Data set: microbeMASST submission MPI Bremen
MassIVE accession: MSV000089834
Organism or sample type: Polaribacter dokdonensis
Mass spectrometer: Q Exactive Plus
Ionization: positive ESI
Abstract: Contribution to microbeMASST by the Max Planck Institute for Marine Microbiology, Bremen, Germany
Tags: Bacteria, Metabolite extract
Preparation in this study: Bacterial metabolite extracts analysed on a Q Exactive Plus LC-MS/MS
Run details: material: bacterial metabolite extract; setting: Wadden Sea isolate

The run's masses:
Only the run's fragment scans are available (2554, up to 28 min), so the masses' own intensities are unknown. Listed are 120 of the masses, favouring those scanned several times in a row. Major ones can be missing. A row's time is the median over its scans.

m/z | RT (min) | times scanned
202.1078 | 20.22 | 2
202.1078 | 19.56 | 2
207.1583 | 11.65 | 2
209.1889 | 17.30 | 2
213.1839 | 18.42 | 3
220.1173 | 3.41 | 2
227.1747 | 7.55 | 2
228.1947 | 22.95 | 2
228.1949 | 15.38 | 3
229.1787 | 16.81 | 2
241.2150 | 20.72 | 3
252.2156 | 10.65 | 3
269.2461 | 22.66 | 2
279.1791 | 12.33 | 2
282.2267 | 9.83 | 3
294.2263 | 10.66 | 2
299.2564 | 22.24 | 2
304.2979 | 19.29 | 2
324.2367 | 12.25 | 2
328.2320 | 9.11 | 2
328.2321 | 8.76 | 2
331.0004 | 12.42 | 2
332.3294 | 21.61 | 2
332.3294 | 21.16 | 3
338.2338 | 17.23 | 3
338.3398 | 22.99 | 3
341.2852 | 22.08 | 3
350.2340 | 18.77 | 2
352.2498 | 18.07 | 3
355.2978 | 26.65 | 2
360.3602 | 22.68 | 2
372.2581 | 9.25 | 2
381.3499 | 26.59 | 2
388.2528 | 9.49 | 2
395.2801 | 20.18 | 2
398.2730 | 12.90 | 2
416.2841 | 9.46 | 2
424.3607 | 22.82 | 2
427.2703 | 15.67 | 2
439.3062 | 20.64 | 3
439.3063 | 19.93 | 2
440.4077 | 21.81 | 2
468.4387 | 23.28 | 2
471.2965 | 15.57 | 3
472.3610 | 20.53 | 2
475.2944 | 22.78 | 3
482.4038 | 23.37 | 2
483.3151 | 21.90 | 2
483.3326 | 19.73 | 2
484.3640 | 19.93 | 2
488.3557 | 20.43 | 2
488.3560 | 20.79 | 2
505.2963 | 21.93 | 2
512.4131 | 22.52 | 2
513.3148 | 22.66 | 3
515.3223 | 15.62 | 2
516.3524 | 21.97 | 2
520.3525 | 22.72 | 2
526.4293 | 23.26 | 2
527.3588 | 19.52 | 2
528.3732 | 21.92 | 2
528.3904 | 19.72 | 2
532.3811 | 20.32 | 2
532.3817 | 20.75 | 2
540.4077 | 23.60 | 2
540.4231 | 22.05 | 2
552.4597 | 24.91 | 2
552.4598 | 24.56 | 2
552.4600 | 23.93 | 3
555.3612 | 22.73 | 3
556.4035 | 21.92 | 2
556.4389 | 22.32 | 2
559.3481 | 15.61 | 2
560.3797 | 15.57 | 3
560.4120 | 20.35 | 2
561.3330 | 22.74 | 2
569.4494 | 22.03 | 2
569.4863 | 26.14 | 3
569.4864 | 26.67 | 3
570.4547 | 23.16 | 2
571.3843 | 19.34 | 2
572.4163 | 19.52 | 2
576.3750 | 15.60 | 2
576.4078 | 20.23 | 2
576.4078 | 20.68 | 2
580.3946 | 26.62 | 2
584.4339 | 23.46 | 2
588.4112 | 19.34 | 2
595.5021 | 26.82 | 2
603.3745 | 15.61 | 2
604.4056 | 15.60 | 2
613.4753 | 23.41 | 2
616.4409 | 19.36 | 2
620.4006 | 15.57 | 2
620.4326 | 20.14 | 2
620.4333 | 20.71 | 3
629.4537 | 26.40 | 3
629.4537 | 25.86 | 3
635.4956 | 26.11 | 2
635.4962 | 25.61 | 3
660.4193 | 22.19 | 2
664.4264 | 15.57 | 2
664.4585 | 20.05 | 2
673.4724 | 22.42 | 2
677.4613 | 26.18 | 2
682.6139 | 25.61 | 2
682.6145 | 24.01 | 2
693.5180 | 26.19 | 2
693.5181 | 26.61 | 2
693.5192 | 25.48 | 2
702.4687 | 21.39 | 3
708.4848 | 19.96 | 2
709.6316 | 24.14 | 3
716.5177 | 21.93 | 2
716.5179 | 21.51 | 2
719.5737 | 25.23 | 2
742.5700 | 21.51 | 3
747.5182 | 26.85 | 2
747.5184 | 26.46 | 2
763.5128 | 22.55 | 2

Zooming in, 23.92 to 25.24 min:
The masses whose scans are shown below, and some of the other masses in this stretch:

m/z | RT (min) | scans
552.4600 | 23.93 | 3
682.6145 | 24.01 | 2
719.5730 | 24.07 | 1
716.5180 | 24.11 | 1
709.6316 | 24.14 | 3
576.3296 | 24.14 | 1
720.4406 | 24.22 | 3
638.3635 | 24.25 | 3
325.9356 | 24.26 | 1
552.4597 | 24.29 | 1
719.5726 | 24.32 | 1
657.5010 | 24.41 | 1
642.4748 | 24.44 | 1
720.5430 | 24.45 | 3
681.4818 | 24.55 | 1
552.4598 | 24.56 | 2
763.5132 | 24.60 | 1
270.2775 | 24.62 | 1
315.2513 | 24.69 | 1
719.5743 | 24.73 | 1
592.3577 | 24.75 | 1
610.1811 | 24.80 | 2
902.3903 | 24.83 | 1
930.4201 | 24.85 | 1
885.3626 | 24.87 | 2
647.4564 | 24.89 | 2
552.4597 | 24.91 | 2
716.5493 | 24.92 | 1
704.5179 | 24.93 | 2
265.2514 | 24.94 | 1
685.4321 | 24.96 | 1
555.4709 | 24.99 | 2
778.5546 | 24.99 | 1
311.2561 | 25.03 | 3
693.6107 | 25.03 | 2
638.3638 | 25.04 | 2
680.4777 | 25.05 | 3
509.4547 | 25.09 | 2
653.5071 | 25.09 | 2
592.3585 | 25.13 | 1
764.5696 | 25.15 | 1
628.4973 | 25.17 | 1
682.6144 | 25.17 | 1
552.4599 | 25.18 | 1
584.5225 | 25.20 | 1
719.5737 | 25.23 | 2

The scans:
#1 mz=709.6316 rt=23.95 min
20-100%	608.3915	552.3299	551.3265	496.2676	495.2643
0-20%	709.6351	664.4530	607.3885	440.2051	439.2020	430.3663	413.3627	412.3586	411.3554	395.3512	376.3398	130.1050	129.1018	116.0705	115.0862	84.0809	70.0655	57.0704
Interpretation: Best ion formula, uncertain: C43H83N2O5+. What was isolated is the M+2 isotope of that ion.

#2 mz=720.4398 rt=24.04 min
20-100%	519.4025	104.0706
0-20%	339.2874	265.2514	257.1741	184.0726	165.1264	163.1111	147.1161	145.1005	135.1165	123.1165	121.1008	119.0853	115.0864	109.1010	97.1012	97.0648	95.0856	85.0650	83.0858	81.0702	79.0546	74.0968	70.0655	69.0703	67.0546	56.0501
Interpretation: A weak lead: PS 30:2;O, C36H66NO11P, [M+H]+.
Peak formulas, by exact mass:
56.0501 = C3H6N+
67.0546 = C5H7+
74.0968 = C4H12N+
79.0546 = C6H7+
81.0702 = C6H9+
85.0650 = C5H9O+
95.0856 = C7H11+
97.0648 = C6H9O+
104.0706 = C4H10NO2+
109.1010 = C8H13+
121.1008 = C9H13+
135.1165 = C10H15+
145.1005 = C11H13+
163.1111 = C11H15O+
184.0726 = C5H15NO4P+
257.1741 = C14H25O4+
519.4025 = C32H55O5+

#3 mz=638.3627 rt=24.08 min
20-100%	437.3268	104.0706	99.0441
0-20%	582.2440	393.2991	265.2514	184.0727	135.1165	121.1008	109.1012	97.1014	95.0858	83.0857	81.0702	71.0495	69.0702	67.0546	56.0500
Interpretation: Best ion formula, uncertain: C30H57NO11P+.
Peak formulas, by exact mass:
56.0500 = C3H6N+
71.0495 = C4H7O+
81.0702 = C6H9+
95.0858 = C7H11+
99.0441 = C5H7O2+
104.0706 = C4H10NO2+
109.1012 = C8H13+
393.2991 = C24H41O4+
437.3268 = C26H45O5+

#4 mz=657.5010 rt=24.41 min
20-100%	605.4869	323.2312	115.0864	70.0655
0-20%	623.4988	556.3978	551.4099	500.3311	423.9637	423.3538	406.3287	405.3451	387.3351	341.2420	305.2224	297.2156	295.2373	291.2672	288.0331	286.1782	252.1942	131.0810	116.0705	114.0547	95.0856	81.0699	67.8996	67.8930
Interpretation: Best ion formula, uncertain: C36H69N2O8+. Class: Carboxylic acids and derivatives.
Peak formulas, by exact mass:
70.0655 = C4H8N+
95.0856 = C7H11+
115.0864 = C5H11N2O+
116.0705 = C5H10NO2+
131.0810 = C5H11N2O2+
305.2224 = C18H29N2O2+
341.2420 = C18H33N2O4+

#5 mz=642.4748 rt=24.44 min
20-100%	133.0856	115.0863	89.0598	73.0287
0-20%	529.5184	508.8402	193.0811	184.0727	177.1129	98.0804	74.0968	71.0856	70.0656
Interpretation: Ion C32H68NO11+, likely [M+NH4]+ of C32H64O11; structure open.
Peak formulas, by exact mass:
71.0856 = C5H11+
73.0287 = C3H5O2+
89.0598 = C4H9O2+
133.0856 = C6H13O3+
177.1129 = C8H17O4+
Ranked candidates for C32H64O11 [M+NH4]+:
CCCCCCCCCCCCCOCCOCCOCCOCCOCCOCCOCCOCCOCCOC=O (in silico) (5%)
CCCCCCCCCCCCCC(=O)OCCOCCOCCOCCOCCOCCOCCOCCOCCO (4%)
CCCCCCCCCCCCOCCOCCOCCOCCOCCOCCOCCOCCOCCOC(C)=O (4%)
other (87%)

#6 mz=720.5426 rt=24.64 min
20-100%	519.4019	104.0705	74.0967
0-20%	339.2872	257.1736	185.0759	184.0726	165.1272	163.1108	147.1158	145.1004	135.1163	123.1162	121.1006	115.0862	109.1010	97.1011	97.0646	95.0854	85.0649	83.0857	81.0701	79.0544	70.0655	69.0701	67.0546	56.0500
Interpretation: Low-mass fragments fit 135.1163 C10H15+, 115.0862 C5H11N2O+, 104.0705 C4H10NO2+, 97.0646 C6H9O+, 95.0854 C7H11+, 81.0701 C6H9+, 74.0967 C4H12N+, 67.0546 C5H7+, 56.0500 C3H6N+. No formula scored well. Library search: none.

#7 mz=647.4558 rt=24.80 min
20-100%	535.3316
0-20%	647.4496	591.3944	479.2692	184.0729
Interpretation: Likely Irgafos 168, CC(C)(C)c1ccc(OP(Oc2ccc(C(C)(C)C)cc2C(C)(C)C)Oc2ccc(C(C)(C)C)cc2C(C)(C)C)c(C(C)(C)C)c1 (C42H63O3P, [M+H]+). Class: Benzene and substituted derivatives.
Peak formulas, by exact mass:
479.2692 = C30H40O3P+
535.3316 = C34H48O3P+
591.3944 = C38H56O3P+
Ranked candidates for C42H63O3P [M+H]+:
Irgafos 168, CC(C)(C)c1ccc(OP(Oc2ccc(C(C)(C)C)cc2C(C)(C)C)Oc2ccc(C(C)(C)C)cc2C(C)(C)C)c(C(C)(C)C)c1 (83%)
other (17%)

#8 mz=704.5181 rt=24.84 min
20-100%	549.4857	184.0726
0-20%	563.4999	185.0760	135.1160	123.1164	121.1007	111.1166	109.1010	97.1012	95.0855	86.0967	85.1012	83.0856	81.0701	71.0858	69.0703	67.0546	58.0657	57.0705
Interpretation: The ion is C38H75NO8P+. Class: Glycerophospholipids. A better scan would help confirm this.
Peak formulas, by exact mass:
57.0705 = C4H9+
58.0657 = C3H8N+
67.0546 = C5H7+
69.0703 = C5H9+
71.0858 = C5H11+
81.0701 = C6H9+
83.0856 = C6H11+
85.1012 = C6H13+
95.0855 = C7H11+
97.1012 = C7H13+
109.1010 = C8H13+
121.1007 = C9H13+
184.0726 = C5H15NO4P+
549.4857 = C35H65O4+

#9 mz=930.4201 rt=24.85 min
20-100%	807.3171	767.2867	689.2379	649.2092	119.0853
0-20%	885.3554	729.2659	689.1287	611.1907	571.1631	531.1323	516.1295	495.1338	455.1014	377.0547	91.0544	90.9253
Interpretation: Low-mass fragments fit 119.0853 C9H11+, 91.0544 C7H7+. Possible markers: 91.0544 (benzyl or tropylium). No formula scored well. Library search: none.

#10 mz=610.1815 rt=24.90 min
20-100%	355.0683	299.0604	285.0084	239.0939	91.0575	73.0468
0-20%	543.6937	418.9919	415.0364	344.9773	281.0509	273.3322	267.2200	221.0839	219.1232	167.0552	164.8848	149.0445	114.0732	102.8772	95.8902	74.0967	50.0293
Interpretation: Likely siloxane background ion.

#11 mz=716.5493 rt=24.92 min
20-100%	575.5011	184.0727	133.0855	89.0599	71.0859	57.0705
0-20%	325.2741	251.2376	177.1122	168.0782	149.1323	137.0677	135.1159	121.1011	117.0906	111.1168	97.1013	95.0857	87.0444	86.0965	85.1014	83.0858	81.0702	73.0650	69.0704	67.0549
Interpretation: Low-mass fragments fit 121.1011 C9H13+, 97.1013 C7H13+, 95.0857 C7H11+, 89.0599 C4H9O2+, 87.0444 C4H7O2+, 85.1014 C6H13+, 83.0858 C6H11+, 81.0702 C6H9+, 73.0650 C4H9O+, 71.0859 C5H11+, 69.0704 C5H9+, 57.0705 C4H9+. Possible markers: 89.0599 (polyethylene glycol unit). No formula scored well. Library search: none.

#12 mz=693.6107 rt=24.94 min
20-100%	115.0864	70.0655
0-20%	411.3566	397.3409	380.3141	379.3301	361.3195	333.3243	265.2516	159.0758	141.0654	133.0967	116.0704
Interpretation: Ion C42H81N2O5+, likely [M+H]+ of C42H80N2O5; structure open. Class: Carboxylic acids and derivatives.
Peak formulas, by exact mass:
70.0655 = C4H8N+
115.0864 = C5H11N2O+
116.0704 = C5H10NO2+
133.0967 = C5H13N2O2+
361.3195 = C23H41N2O+
379.3301 = C23H43N2O2+
380.3141 = C23H42NO3+
397.3409 = C23H45N2O3+
Ranked candidates for C42H80N2O5 [M+H]+:
CCCCCCCCCCCCCCCC(CC(=O)NC(CCCN)C(=O)O)OC(=O)CCCCCCCCCC1CC1CCCCCC (24%)
CCCCCCCCCC=CCCCCCCCC(=O)OC(CCCCCCCCC)CCCCCCCC(=O)NC(CCCN)C(=O)O (3%)
CCCCCCCCC=CCCCCCCCCC(=O)OC(CCCCCCCCCCCCCCC)CC(=O)NC(CCCN)C(=O)O (in silico) (3%)
other (70%)

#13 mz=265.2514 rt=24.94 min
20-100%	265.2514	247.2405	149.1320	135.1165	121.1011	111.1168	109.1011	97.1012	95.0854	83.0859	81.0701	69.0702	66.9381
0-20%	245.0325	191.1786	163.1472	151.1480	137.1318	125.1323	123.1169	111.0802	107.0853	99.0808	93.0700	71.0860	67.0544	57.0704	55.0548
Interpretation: The ion is C18H33O+. Class: Fatty Acyls.
Peak formulas, by exact mass:
55.0548 = C4H7+
57.0704 = C4H9+
67.0544 = C5H7+
69.0702 = C5H9+
71.0860 = C5H11+
81.0701 = C6H9+
83.0859 = C6H11+
93.0700 = C7H9+
95.0854 = C7H11+
97.1012 = C7H13+
99.0808 = C6H11O+
107.0853 = C8H11+
109.1011 = C8H13+
111.0802 = C7H11O+
111.1168 = C8H15+
121.1011 = C9H13+
123.1169 = C9H15+
125.1323 = C9H17+
135.1165 = C10H15+
137.1318 = C10H17+
149.1320 = C11H17+
151.1480 = C11H19+
163.1472 = C12H19+
191.1786 = C14H23+
265.2514 = C18H33O+ (precursor)

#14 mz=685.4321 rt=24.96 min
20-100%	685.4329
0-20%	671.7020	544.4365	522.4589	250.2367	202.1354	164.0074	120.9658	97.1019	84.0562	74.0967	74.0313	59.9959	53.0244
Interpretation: Likely siloxane background ion. A better scan would help confirm this.

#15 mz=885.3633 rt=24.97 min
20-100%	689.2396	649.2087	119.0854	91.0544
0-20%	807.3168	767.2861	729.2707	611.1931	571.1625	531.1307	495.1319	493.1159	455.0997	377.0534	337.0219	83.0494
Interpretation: [M+H]+ of C53H58O8P2; best candidate, uncertain: CC(C)(c1ccccc1)c1ccc(OP2(=O)OCC3(CO2)COP(=O)(Oc2ccc(C(C)(C)c4ccccc4)cc2C(C)(C)c2ccccc2)OC3)c(C(C)(C)c2ccccc2)c1.
Peak formulas, by exact mass:
83.0494 = C5H7O+
91.0544 = C7H7+
119.0854 = C9H11+
377.0534 = C14H19O8P2+
495.1319 = C23H29O8P2+
531.1307 = C26H29O8P2+
571.1625 = C29H33O8P2+
611.1931 = C32H37O8P2+
649.2087 = C35H39O8P2+
689.2396 = C38H43O8P2+
729.2707 = C41H47O8P2+
807.3168 = C47H53O8P2+
Ranked candidates for C53H58O8P2 [M+H]+:
CC(C)(c1ccccc1)c1ccc(OP2(=O)OCC3(CO2)COP(=O)(Oc2ccc(C(C)(C)c4ccccc4)cc2C(C)(C)c2ccccc2)OC3)c(C(C)(C)c2ccccc2)c1 (58%)
other (42%)

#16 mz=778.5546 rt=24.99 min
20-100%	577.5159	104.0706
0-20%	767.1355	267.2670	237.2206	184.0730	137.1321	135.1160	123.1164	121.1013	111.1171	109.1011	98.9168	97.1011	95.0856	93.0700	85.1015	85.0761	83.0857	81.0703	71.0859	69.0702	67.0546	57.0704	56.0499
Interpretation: Best ion formula, uncertain: C41H81NO10P+.
Peak formulas, by exact mass:
56.0499 = C3H6N+
57.0704 = C4H9+
69.0702 = C5H9+
71.0859 = C5H11+
81.0703 = C6H9+
83.0857 = C6H11+
85.1015 = C6H13+
95.0856 = C7H11+
97.1011 = C7H13+
104.0706 = C4H10NO2+
109.1011 = C8H13+
123.1164 = C9H15+
135.1160 = C10H15+
237.2206 = C16H29O+
Ranked candidates for C41H80NO10P [M+H]+:
CCCCCCCCC=CCCCCCCCC(=O)OC(COC(=O)CCCCCCCCCCCCCCC)COP(=O)(O)OCC(N)(CO)CO (18%)
CCCCCCCCC=CCCCCCCCC(=O)OCC(COP(=O)(O)OCC(N)(CO)CO)OC(=O)CCCCCCCCCCCCCCC (7%)
other (75%)

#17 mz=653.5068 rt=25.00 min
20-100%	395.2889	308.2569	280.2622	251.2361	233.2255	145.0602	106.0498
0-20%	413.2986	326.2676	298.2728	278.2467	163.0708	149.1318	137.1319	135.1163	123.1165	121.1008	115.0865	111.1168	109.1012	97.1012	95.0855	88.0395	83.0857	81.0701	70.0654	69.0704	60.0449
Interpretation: [M+H]+ of C37H68N2O7; a weak lead is CCCCCC=CCCCCCCCC(=O)OC(CCCCCCCC)CCCCCCCC(=O)NCC(=O)NC(CO)C(=O)O or something close to it. Class: Carboxylic acids and derivatives.
Peak formulas, by exact mass:
60.0449 = C2H6NO+
69.0704 = C5H9+
70.0654 = C4H8N+
81.0701 = C6H9+
83.0857 = C6H11+
88.0395 = C3H6NO2+
95.0855 = C7H11+
97.1012 = C7H13+
106.0498 = C3H8NO3+
109.1012 = C8H13+
111.1168 = C8H15+
115.0865 = C5H11N2O+
121.1008 = C9H13+
123.1165 = C9H15+
135.1163 = C10H15+
137.1319 = C10H17+
145.0602 = C5H9N2O3+
149.1318 = C11H17+
163.0708 = C5H11N2O4+
233.2255 = C17H29+
251.2361 = C17H31O+
278.2467 = C18H32NO+
280.2622 = C18H34NO+
298.2728 = C18H36NO2+
308.2569 = C19H34NO2+
326.2676 = C19H36NO3+
395.2889 = C22H39N2O4+

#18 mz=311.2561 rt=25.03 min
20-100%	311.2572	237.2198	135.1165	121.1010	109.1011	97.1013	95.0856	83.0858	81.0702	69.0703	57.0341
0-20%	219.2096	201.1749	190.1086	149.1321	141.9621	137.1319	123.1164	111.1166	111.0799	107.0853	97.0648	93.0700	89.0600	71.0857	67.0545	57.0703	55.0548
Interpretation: A weak lead: MG 16:1, C19H36O4, [M+H-H2O]+.
Peak formulas, by exact mass:
55.0548 = C4H7+
57.0341 = C3H5O+
57.0703 = C4H9+
67.0545 = C5H7+
69.0703 = C5H9+
71.0857 = C5H11+
81.0702 = C6H9+
83.0858 = C6H11+
93.0700 = C7H9+
95.0856 = C7H11+
97.0648 = C6H9O+
97.1013 = C7H13+
107.0853 = C8H11+
109.1011 = C8H13+
111.0799 = C7H11O+
111.1166 = C8H15+
121.1010 = C9H13+
123.1164 = C9H15+
135.1165 = C10H15+
137.1319 = C10H17+
149.1321 = C11H17+
219.2096 = C16H27+
311.2572 = C19H35O3+ (precursor)

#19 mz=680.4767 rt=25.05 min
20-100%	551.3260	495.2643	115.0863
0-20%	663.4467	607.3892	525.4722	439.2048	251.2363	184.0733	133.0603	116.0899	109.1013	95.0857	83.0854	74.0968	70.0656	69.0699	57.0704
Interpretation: Best ion formula, uncertain: C42H67NO4P+. Another ion of the same compound would help confirm this.
Peak formulas, by exact mass:
439.2048 = C26H32O4P+
495.2643 = C30H40O4P+
551.3260 = C34H48O4P+
607.3892 = C38H56O4P+

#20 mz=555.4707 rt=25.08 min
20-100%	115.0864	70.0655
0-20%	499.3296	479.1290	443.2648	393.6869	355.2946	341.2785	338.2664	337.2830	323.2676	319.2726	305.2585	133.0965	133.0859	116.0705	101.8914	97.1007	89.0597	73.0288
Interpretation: Ion C32H63N2O5+, likely [M+H]+ of C32H62N2O5; structure open. Class: Carboxylic acids and derivatives.
Peak formulas, by exact mass:
70.0655 = C4H8N+
115.0864 = C5H11N2O+
116.0705 = C5H10NO2+
133.0965 = C5H13N2O2+
305.2585 = C19H33N2O+
323.2676 = C19H35N2O2+
Ranked candidates for C32H62N2O5 [M+H]+:
CCCCCCCCCCCCC(=O)OC(CCCCCC)CCCCCCC(=O)NC(CCCN)C(=O)O (11%)
5-amino-2-(8-dodecanoyloxypentadecanoylamino)pentanoic acid, CCCCCCCCCCCC(=O)OC(CCCCCCC)CCCCCCC(=O)NC(CCCN)C(=O)O (8%)
other (81%)

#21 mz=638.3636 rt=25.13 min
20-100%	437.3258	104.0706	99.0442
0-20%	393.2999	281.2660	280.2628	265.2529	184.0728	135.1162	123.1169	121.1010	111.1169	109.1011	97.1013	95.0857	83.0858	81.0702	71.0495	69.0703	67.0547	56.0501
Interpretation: Best ion formula, uncertain: C30H57NO11P+.
Peak formulas, by exact mass:
56.0501 = C3H6N+
71.0495 = C4H7O+
81.0702 = C6H9+
83.0858 = C6H11+
95.0857 = C7H11+
97.1013 = C7H13+
99.0442 = C5H7O2+
104.0706 = C4H10NO2+
109.1011 = C8H13+
135.1162 = C10H15+
184.0728 = C5H15NO4P+
280.2628 = C18H34NO+
393.2999 = C24H41O4+
437.3258 = C26H45O5+

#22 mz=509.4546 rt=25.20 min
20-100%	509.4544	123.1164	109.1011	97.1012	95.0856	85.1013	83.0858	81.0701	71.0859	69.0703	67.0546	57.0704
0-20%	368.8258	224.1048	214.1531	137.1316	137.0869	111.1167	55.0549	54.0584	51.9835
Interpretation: Best ion formula, uncertain: C32H61O4+.
Peak formulas, by exact mass:
55.0549 = C4H7+
57.0704 = C4H9+
67.0546 = C5H7+
69.0703 = C5H9+
71.0859 = C5H11+
81.0701 = C6H9+
83.0858 = C6H11+
85.1013 = C6H13+
95.0856 = C7H11+
97.1012 = C7H13+
109.1011 = C8H13+
111.1167 = C8H15+
123.1164 = C9H15+
137.1316 = C10H17+
509.4544 = C32H61O4+ (precursor)

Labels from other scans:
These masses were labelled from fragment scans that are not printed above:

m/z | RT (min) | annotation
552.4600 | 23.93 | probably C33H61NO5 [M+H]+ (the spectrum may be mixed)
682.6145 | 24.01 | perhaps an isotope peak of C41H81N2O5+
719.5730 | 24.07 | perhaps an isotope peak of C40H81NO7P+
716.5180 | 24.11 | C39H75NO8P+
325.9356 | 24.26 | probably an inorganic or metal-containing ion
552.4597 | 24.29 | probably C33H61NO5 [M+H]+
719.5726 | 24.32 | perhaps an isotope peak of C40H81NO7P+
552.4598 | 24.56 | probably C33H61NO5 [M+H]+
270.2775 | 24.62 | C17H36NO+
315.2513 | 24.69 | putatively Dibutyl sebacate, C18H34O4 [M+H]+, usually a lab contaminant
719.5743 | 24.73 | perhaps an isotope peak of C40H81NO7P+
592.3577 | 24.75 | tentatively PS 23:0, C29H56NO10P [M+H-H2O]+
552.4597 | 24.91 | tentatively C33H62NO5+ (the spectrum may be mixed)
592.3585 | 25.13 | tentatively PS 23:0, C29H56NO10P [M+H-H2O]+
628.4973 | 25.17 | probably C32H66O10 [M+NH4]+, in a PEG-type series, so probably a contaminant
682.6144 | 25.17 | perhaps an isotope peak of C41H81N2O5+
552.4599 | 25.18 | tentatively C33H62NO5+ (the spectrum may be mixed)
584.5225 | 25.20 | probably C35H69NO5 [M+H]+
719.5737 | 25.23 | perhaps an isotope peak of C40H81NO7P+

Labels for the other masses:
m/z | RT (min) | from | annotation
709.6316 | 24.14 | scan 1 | perhaps an isotope peak of C43H83N2O5+
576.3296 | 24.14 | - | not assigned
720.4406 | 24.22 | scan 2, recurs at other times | tentatively PS 30:2;O, C36H66NO11P [M+H]+ (perhaps background, or a peak's tail)
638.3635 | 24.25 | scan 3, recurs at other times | tentatively C30H57NO11P+ (perhaps background, or a peak's tail)
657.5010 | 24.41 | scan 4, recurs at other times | tentatively C36H69N2O8+ (perhaps background, or a peak's tail)
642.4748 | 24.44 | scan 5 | probably C32H64O11 [M+NH4]+
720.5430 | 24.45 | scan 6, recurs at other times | not assigned (perhaps background, or a peak's tail)
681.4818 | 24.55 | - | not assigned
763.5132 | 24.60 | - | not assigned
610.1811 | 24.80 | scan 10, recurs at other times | probably a siloxane background ion (perhaps background, or a peak's tail)
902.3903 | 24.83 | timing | probably [M+NH4]+ of the molecule that gives 885.3626 (C53H58O8P2), usually a lab contaminant
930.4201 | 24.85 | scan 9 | not assigned
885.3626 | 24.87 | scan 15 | tentatively CC(C)(c1ccccc1)c1ccc(OP2(=O)OCC3(CO2)COP(=O)(Oc2ccc(C(C)(C)c4ccccc4)cc2C(C)(C)c2ccccc2)OC3)c(C(C)(C)c2ccccc2)c1, C53H58O8P2 [M+H]+, usually a lab contaminant
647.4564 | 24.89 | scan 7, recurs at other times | likely Irgafos 168, C42H63O3P [M+H]+, usually a lab contaminant (perhaps background, or a peak's tail)
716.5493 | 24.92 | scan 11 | not assigned
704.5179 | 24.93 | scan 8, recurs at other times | probably C38H75NO8P+ (perhaps background, or a peak's tail)
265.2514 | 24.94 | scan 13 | C18H33O+
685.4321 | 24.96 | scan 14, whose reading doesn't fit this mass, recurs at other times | not assigned (perhaps background, or a peak's tail)
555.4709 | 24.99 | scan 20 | probably C32H62N2O5 [M+H]+
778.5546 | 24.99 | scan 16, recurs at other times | tentatively C41H81NO10P+ (perhaps background, or a peak's tail)
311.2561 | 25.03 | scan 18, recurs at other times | tentatively MG 16:1, C19H36O4 [M+H-H2O]+ (perhaps background, or a peak's tail)
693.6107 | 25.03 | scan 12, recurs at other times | probably C42H80N2O5 [M+H]+ (perhaps background, or a peak's tail)
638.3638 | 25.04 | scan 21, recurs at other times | tentatively C30H57NO11P+ (perhaps background, or a peak's tail)
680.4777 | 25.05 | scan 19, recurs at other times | tentatively C42H67NO4P+ (perhaps background, or a peak's tail)
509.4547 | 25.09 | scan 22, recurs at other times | tentatively C32H61O4+ (perhaps background, or a peak's tail)
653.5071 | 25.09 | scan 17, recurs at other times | tentatively CCCCCC=CCCCCCCCC(=O)OC(CCCCCCCC)CCCCCCCC(=O)NCC(=O)NC(CO)C(=O)O or an isomer, C37H68N2O7 [M+H]+ (perhaps background, or a peak's tail)
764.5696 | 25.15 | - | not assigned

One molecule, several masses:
- At 24.87 min, 2 masses probably come from one molecule, tentatively CC(C)(c1ccccc1)c1ccc(OP2(=O)OCC3(CO2)COP(=O)(Oc2ccc(C(C)(C)c4ccccc4)cc2C(C)(C)c2ccccc2)OC3)c(C(C)(C)c2ccccc2)c1 (C53H58O8P2), usually a lab contaminant: 885.3626 [M+H]+ and 902.3903 [M+NH4]+.